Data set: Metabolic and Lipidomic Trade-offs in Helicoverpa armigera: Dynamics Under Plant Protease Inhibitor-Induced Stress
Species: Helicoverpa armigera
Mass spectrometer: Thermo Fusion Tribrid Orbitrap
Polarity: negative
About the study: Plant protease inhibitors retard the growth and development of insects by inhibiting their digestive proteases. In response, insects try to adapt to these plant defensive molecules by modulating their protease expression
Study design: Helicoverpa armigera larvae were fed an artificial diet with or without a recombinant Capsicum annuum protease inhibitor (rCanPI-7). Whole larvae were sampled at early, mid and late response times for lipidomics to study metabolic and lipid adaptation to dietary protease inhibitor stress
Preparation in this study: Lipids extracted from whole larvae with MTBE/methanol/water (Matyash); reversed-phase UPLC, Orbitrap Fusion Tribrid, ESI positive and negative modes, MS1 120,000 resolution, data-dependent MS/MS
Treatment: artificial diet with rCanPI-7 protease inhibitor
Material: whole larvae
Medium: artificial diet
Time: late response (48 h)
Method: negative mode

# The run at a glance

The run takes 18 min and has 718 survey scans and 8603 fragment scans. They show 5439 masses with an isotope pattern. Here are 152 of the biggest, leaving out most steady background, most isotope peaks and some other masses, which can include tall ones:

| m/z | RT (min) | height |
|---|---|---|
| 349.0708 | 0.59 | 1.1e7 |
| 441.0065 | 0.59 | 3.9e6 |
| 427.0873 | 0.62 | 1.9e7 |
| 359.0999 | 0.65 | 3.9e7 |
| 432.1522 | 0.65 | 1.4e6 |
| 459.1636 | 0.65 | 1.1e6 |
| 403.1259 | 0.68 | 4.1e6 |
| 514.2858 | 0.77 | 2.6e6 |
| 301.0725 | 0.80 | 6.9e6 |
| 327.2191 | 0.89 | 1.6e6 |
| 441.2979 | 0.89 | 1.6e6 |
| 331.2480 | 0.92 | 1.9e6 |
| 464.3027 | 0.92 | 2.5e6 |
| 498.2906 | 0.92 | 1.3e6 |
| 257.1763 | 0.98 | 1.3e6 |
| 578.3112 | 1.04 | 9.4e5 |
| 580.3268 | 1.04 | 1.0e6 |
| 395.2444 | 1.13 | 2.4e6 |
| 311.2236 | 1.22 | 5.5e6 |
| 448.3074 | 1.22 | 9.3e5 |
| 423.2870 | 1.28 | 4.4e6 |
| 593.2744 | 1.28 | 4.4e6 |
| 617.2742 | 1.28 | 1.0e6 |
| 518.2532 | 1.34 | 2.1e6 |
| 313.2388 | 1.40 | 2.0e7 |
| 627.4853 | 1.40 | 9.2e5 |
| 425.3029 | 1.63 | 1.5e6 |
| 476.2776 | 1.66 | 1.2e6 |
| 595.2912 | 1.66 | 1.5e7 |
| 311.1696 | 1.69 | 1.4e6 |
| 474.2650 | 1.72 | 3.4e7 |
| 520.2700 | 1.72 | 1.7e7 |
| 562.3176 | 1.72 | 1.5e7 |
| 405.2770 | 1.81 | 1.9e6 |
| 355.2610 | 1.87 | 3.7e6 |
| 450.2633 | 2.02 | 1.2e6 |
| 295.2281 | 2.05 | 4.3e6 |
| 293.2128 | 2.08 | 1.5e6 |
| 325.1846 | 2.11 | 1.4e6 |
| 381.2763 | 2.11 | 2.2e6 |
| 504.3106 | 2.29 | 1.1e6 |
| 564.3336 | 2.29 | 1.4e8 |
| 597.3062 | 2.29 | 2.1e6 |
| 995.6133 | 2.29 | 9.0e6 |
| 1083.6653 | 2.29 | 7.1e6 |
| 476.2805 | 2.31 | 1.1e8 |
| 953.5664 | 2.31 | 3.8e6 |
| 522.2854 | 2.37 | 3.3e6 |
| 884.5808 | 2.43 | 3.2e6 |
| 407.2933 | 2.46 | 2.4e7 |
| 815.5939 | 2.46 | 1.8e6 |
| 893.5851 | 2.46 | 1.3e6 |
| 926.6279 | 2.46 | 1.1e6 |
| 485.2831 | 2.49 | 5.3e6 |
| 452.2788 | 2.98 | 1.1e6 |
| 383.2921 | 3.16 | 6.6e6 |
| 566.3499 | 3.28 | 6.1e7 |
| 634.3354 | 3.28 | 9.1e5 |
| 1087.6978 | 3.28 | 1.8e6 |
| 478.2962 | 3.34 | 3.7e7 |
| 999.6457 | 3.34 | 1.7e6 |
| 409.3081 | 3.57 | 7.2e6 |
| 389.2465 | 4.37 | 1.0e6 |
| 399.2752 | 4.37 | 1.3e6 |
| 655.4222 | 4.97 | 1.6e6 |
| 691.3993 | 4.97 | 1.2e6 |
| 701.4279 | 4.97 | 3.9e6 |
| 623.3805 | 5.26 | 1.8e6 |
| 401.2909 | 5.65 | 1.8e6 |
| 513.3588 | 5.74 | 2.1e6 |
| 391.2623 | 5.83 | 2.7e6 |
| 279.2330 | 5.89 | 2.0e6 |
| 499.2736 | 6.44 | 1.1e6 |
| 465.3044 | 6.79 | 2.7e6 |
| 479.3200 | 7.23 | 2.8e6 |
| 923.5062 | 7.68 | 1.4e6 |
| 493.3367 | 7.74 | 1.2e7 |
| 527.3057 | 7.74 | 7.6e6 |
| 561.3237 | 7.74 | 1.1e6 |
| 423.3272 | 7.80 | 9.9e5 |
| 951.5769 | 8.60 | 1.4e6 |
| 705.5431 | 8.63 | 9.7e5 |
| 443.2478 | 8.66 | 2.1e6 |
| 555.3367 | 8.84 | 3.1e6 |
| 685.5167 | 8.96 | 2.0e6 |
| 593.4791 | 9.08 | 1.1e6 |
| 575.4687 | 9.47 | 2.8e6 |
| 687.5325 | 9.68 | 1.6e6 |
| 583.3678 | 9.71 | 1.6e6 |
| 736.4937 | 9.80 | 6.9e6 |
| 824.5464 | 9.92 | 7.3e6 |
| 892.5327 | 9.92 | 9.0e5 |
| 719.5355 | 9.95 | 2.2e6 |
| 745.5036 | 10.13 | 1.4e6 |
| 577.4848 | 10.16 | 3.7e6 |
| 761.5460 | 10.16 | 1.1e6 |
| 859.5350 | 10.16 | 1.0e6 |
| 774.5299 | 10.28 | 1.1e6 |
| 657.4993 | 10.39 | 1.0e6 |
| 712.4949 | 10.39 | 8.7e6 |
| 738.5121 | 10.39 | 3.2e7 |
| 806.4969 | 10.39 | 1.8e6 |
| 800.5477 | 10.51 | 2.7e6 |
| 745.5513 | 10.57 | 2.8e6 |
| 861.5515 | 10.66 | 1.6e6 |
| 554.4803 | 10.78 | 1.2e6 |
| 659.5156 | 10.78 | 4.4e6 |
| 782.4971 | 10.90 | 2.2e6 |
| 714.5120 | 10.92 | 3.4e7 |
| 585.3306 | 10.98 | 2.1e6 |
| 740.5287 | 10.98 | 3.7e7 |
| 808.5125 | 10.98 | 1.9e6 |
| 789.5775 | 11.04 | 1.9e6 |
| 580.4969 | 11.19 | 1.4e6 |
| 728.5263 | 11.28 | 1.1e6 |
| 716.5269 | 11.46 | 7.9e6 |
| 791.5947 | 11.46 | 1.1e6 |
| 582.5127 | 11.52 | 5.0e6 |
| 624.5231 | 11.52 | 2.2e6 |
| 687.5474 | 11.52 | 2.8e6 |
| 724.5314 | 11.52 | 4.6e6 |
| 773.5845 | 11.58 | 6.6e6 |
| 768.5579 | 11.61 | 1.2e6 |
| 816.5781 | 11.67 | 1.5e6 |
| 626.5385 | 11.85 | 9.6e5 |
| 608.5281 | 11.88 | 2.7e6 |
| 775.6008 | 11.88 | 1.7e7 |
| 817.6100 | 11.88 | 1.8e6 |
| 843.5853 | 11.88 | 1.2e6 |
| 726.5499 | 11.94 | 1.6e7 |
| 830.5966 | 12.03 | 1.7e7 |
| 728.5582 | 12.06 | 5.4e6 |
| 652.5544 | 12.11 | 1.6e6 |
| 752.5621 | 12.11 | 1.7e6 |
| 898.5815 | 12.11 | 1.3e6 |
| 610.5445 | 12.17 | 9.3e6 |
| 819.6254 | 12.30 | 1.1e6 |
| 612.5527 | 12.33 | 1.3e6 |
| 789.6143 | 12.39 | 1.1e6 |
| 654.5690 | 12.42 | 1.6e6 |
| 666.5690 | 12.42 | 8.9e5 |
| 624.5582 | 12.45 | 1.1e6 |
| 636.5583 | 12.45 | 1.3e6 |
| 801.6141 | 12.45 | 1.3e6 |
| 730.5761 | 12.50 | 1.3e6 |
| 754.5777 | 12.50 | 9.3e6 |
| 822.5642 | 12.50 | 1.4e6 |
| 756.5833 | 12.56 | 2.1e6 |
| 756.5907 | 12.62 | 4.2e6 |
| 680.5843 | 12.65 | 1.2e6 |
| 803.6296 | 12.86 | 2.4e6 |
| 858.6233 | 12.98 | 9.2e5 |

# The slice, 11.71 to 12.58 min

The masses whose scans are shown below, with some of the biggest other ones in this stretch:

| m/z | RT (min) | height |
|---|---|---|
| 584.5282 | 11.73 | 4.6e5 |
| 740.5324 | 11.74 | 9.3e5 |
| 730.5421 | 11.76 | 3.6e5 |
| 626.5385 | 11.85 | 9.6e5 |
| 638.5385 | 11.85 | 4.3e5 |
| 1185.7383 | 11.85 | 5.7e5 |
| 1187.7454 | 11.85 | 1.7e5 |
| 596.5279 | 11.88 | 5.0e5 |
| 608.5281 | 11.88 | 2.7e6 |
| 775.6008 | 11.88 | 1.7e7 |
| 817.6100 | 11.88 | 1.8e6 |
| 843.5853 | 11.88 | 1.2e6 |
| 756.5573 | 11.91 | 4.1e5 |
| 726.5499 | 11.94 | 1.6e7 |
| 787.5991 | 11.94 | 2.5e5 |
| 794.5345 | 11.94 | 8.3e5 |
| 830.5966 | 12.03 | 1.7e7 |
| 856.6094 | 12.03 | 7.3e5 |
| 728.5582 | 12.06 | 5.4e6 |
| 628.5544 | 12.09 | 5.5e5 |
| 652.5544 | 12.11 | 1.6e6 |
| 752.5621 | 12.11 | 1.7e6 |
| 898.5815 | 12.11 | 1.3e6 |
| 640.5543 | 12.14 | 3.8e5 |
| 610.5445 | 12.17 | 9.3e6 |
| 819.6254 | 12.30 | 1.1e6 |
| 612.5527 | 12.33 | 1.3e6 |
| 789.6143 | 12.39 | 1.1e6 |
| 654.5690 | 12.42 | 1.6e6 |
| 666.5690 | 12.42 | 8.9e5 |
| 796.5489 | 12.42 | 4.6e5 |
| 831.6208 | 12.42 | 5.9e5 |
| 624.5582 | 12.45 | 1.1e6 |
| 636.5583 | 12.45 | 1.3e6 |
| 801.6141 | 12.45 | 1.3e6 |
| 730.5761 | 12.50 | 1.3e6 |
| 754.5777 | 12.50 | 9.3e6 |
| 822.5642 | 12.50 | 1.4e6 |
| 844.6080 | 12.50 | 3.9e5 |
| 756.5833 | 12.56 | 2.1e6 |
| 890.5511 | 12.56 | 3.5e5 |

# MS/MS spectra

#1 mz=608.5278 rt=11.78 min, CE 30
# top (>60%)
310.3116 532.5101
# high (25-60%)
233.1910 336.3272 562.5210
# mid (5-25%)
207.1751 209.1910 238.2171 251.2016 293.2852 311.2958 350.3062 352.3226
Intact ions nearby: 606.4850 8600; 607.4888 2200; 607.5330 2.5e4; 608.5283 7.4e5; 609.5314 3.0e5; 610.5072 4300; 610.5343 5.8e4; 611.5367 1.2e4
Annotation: Composition C37H70NO5-; not identified further.
Fragment ions: 562.5210 = C36H68NO3- (CH2O2 lost) | 532.5101 = C35H66NO2- (C2H4O3 lost) | 352.3226 = C22H42NO2- | 350.3062 = C22H40NO2- | 336.3272 = C22H42NO- | 311.2958 = C20H39O2- | 310.3116 = C20H40NO- | 293.2852 = C20H37O- | 251.2016 = C16H27O2- | 238.2171 = C15H28NO- | 233.1910 = C16H25O- | 209.1910 = C14H25O- | 207.1751 = C14H23O-

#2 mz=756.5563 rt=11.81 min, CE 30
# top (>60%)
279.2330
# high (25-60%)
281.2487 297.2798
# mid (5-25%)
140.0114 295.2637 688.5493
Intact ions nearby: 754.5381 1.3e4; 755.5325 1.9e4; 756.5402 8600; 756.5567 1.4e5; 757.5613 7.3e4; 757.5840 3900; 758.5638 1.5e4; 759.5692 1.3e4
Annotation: Level 3: PE 37:2 | C42H80NO8P | [M-H]-.
Fragment ions: 297.2798 = C19H37O2- | 295.2637 = C19H35O2- | 281.2487 = C18H33O2- | 279.2330 = C18H31O2- | 140.0114 = C2H7NO4P-

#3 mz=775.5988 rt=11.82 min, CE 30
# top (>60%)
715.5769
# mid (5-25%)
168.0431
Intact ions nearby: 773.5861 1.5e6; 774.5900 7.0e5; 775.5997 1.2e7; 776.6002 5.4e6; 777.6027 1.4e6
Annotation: [M+HCOO]- of SM 36:1;O2, C41H83N2O6P.
Fragment ions: 715.5769 = C40H80N2O6P- (C2H4O2 lost) | 168.0431 = C4H11NO4P-

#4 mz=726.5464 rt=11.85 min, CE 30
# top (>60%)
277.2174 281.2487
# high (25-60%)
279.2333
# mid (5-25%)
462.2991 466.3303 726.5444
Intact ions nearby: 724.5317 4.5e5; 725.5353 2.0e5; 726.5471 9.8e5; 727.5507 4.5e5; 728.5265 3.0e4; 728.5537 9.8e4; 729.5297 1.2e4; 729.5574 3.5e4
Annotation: Ion C41H77NO7P-, likely [M-H]- of C41H78NO7P; structure open. Likely class: Glycerophospholipids.
Fragment ions: 726.5444 = C41H77NO7P- precursor | 466.3303 = C23H49NO6P- | 462.2991 = C23H45NO6P- | 281.2487 = C18H33O2- | 279.2333 = C18H31O2- | 277.2174 = C18H29O2-

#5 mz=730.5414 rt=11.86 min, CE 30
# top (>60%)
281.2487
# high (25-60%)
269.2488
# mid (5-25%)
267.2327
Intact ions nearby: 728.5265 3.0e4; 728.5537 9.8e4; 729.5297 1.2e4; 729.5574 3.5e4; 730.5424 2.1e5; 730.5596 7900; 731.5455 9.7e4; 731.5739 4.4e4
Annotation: [M-H]- of PE 17:0_18:1, C40H78NO8P (rule-based lipid annotation).
Fragment ions: 281.2487 = C18H33O2- | 269.2488 = C17H33O2- | 267.2327 = C17H31O2-

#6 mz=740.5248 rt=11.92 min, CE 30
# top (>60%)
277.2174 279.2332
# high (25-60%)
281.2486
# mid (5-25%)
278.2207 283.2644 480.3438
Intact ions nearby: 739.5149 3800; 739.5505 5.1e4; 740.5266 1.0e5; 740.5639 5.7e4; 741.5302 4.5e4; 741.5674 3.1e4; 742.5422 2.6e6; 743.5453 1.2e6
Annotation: phosphatidylethanolamine; PE 18:1_18:2; C41H76NO8P; [M-H]-.
Fragment ions: 480.3438 = C24H51NO6P- | 283.2644 = C18H35O2- | 281.2486 = C18H33O2- | 279.2332 = C18H31O2- | 277.2174 = C18H29O2-

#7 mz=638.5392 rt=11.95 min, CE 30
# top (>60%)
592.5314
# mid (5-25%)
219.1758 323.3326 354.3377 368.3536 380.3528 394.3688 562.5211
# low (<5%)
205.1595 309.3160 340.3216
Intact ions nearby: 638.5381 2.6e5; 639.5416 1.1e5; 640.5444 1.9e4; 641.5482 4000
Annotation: Composition C38H72NO6-; not identified further. Likely class: Fatty Acyls.
Fragment ions: 592.5314 = C37H70NO4- (CH2O2 lost) | 562.5211 = C36H68NO3- (C2H4O3 lost) | 394.3688 = C25H48NO2- | 380.3528 = C24H46NO2- | 368.3536 = C23H46NO2- | 354.3377 = C22H44NO2- | 340.3216 = C21H42NO2- | 323.3326 = C22H43O- | 309.3160 = C21H41O- | 219.1758 = C15H23O- | 205.1595 = C14H21O-

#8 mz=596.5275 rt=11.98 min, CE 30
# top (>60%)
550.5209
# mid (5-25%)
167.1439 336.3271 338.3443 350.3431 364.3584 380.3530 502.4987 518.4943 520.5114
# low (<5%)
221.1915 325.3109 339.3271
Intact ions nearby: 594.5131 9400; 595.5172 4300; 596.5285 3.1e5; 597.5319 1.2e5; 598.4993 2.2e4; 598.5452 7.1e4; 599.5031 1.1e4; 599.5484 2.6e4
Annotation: Composition C36H70NO5-; not identified further.
Fragment ions: 550.5209 = C35H68NO3- (CH2O2 lost) | 520.5114 = C34H66NO2- (C2H4O3 lost) | 518.4943 = C34H64NO2- (C2H6O3 lost) | 502.4987 = C34H64NO- (C2H6O4 lost) | 380.3530 = C24H46NO2- | 364.3584 = C24H46NO- | 350.3431 = C23H44NO- | 339.3271 = C22H43O2- | 338.3443 = C22H44NO- | 336.3271 = C22H42NO- | 325.3109 = C21H41O2- | 221.1915 = C15H25O- | 167.1439 = C11H19O-

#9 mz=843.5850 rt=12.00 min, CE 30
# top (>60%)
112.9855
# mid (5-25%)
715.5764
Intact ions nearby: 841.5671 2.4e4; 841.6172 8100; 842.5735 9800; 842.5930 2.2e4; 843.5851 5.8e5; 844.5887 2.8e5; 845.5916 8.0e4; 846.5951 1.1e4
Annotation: Appears at about the same time as scan 3, and together they fit one molecule, C41H83N2O6P, as [M+HCOO]- there and [M+HCOO+HCOONa]- here. So this ion is probably C43H85N2NaO10P-.
Fragment ions: 112.9855 = C2H2NaO4-

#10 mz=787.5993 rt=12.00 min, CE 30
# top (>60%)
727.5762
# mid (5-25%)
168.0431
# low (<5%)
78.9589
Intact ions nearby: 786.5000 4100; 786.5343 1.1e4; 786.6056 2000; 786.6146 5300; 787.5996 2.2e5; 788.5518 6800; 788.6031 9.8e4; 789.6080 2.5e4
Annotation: Lipid: SM 37:2;O2 (C42H83N2O6P, [M+HCOO]-).
Fragment ions: 727.5762 = C41H80N2O6P- (C2H4O2 lost) | 168.0431 = C4H11NO4P- | 78.9589 = O3P-

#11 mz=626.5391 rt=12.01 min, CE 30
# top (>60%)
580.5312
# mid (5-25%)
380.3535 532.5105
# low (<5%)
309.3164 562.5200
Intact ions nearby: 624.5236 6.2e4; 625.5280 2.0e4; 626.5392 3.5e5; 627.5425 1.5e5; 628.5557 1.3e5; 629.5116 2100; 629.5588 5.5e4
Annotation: Composition C37H72NO6-; not identified further.
Fragment ions: 580.5312 = C36H70NO4- (CH2O2 lost) | 562.5200 = C36H68NO3- (CH2O2 + H2O lost) | 532.5105 = C35H66NO2- (C2H6O4 lost) | 380.3535 = C24H46NO2- | 309.3164 = C21H41O-

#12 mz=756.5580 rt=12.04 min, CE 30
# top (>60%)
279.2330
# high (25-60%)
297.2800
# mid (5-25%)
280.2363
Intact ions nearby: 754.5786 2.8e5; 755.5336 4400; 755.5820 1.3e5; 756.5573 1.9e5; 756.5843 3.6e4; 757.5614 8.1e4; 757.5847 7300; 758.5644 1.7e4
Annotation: Level 3: PE 18:2_19:0 | C42H80NO8P | [M-H]-.
Fragment ions: 297.2800 = C19H37O2- | 279.2330 = C18H31O2-

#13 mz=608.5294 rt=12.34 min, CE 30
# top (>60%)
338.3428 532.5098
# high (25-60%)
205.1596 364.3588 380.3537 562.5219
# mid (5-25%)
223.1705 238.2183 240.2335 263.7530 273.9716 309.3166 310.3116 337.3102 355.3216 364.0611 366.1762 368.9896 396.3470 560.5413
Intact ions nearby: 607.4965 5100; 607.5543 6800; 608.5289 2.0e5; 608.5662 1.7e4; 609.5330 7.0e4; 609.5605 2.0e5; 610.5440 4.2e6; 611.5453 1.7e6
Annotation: Best ion formula, uncertain: C37H70NO5-.
Fragment ions: 562.5219 = C36H68NO3- (CH2O2 lost) | 532.5098 = C35H66NO2- (C2H4O3 lost) | 396.3470 = C24H46NO3- | 380.3537 = C24H46NO2- | 364.3588 = C24H46NO- | 355.3216 = C22H43O3- | 338.3428 = C22H44NO- | 337.3102 = C22H41O2- | 310.3116 = C20H40NO- | 309.3166 = C21H41O- | 240.2335 = C15H30NO- | 238.2183 = C15H28NO- | 223.1705 = C14H23O2- | 205.1596 = C14H21O-

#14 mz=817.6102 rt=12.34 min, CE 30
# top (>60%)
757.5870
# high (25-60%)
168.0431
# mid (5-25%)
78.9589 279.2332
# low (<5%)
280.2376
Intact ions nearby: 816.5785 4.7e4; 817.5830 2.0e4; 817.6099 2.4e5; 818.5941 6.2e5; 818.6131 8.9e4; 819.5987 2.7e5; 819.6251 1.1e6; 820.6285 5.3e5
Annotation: Likely the lipid SM 38:2;O3 (C43H85N2O7P, [M+HCOO]-).
Fragment ions: 757.5870 = C42H82N2O7P- (C2H4O2 lost) | 279.2332 = C18H31O2- | 168.0431 = C4H11NO4P- | 78.9589 = O3P-

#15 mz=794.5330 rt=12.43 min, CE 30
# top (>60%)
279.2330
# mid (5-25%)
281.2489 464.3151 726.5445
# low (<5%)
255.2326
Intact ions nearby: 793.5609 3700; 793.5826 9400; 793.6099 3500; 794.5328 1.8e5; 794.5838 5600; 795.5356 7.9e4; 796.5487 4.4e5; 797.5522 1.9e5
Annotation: This mass peaks at the same time as that of scan 4, and the two masses fit one molecule, C41H78NO7P, as [M-H]- there and [M-H+HCOONa]- here. Tentatively the lipid PE O-36:3 (C41H78NO7P, [M-H+HCOONa]-). Another ion of the same compound would help confirm this.
Fragment ions: 281.2489 = C18H33O2- | 279.2330 = C18H31O2- | 255.2326 = C16H31O2-

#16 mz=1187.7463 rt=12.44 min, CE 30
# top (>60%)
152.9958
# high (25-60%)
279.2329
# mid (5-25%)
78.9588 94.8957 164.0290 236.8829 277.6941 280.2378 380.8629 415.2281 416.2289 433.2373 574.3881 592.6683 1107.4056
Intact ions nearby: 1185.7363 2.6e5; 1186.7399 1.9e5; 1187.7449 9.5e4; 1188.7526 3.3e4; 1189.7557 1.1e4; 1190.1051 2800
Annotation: Best ion formula, uncertain: C63H111O16P2-. What was isolated is the M+2 isotope of that ion.

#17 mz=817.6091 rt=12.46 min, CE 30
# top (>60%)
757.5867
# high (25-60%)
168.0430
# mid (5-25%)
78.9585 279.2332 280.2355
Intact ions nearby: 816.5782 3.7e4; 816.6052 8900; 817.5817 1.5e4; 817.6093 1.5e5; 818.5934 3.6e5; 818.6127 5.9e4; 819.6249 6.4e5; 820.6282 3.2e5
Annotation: Likely the lipid SM 38:2;O3 (C43H85N2O7P, [M+HCOO]-).
Fragment ions: 757.5867 = C42H82N2O7P- (C2H4O2 lost) | 279.2332 = C18H31O2- | 168.0430 = C4H11NO4P- | 78.9585 = O3P-

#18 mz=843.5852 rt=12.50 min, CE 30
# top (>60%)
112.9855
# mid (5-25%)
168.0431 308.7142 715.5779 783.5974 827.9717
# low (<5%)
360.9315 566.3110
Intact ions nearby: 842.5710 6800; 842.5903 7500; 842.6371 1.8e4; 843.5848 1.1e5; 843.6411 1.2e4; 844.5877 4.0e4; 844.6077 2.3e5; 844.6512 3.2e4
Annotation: This mass peaks at the same time as that of scan 3, and the two masses fit one molecule, C41H83N2O6P, as [M+HCOO]- there and [M+HCOO+HCOONa]- here. That would make the ion C43H85N2NaO10P-.
Fragment ions: 112.9855 = C2H2NaO4-

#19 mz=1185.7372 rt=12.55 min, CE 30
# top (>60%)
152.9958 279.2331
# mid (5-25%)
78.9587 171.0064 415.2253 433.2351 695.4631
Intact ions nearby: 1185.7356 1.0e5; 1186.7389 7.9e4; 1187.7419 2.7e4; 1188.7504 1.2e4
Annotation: Ion C63H111O16P2-, likely [M-H]- of C63H112O16P2; structure open.
Structure candidates for C63H112O16P2 [M-H]-, most likely first: CCCCCC=CCC=CCCCCCCCC(=O)OCC(O)COP(=O)(O)OCC(O)COP(=O)(O)OCC(COC(=O)CCCCCCCC=CCC=CCCCCC)OC(=O)CCCCCCCC=CCC=CCCCCC (0.43) | 1,2,2'-trilinoleoyl-,1'-monolysocardiolipin, CCCCCC=CCC=CCCCCCCCC(=O)OCC(COP(=O)(O)OCC(O)COP(=O)(O)OCC(CO)OC(=O)CCCCCCCC=CCC=CCCCCC)OC(=O)CCCCCCCC=CCC=CCCCCC (0.15) | not listed (0.42)
Fragment ions: 433.2351 = C21H38O7P- | 279.2331 = C18H31O2- | 171.0064 = C3H8O6P- | 152.9958 = C3H6O5P- | 78.9587 = O3P-

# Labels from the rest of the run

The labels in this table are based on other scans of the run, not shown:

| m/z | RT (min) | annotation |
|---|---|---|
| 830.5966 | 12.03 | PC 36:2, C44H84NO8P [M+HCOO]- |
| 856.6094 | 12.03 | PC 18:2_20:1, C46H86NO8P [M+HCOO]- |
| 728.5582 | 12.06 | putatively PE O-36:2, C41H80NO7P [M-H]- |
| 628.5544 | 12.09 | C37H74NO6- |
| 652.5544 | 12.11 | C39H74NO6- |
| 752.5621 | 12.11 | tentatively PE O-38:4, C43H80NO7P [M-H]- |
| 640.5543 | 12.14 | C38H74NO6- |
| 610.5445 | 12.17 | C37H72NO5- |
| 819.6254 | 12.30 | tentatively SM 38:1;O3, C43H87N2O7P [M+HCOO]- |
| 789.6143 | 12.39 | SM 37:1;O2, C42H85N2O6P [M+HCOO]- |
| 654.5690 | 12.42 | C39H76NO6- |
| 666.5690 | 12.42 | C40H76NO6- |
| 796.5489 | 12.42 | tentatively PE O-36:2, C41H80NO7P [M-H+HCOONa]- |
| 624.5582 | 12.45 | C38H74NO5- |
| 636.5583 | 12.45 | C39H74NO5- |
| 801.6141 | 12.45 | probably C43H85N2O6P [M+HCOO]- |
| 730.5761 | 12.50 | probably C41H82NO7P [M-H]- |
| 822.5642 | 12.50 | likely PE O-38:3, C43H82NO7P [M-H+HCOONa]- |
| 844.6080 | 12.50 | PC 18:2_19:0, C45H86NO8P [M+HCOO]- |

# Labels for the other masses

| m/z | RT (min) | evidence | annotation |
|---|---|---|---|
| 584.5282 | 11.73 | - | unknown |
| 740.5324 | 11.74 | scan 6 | PE 18:1_18:2, C41H76NO8P [M-H]- |
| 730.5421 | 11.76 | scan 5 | PE 17:0_18:1, C40H78NO8P [M-H]- |
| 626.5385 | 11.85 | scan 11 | C37H72NO6- |
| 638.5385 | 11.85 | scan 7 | C38H72NO6- |
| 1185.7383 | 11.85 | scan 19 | probably C63H112O16P2 [M-H]- |
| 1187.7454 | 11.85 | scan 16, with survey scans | probably an isotope peak of 1185.7383 |
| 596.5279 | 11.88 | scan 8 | C36H70NO5- |
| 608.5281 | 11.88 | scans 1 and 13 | C37H70NO5- |
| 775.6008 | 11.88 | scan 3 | SM 36:1;O2, C41H83N2O6P [M+HCOO]- |
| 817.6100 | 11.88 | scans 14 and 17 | likely SM 38:2;O3, C43H85N2O7P [M+HCOO]- |
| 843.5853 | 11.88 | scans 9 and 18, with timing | probably [M+HCOO+HCOONa]- of the molecule that gives 775.6008 (SM 36:1;O2) |
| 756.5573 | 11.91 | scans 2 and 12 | PE 37:2, C42H80NO8P [M-H]- |
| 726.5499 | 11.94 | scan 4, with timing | probably [M-H]- of the molecule that gives 794.5345 (tentatively PE O-36:3) |
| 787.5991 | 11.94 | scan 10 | SM 37:2;O2, C42H83N2O6P [M+HCOO]- |
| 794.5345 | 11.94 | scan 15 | tentatively PE O-36:3, C41H78NO7P [M-H+HCOONa]- |
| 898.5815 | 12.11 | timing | probably [M+HCOO+HCOONa]- of the molecule that gives 830.5966 (PC 36:2) |
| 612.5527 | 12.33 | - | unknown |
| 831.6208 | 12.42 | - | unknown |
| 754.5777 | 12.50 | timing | probably [M-H]- of the molecule that gives 822.5642 (likely PE O-38:3) |
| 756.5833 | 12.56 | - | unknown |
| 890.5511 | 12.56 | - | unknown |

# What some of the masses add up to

- At 11.88 min, 2 masses probably come from one molecule, SM 36:1;O2 (C41H83N2O6P): 775.6008 [M+HCOO]- and 843.5853 [M+HCOO+HCOONa]-.
- At 11.94 min, 2 masses probably come from one molecule, tentatively PE O-36:3 (C41H78NO7P): 794.5345 [M-H+HCOONa]- and 726.5499 [M-H]-.
- At 12.03 min, 2 masses probably come from one molecule, PC 36:2 (C44H84NO8P): 830.5966 [M+HCOO]- and 898.5815 [M+HCOO+HCOONa]-.
- At 12.50 min, 2 masses probably come from one molecule, likely PE O-38:3 (C43H82NO7P): 822.5642 [M-H+HCOONa]- and 754.5777 [M-H]-.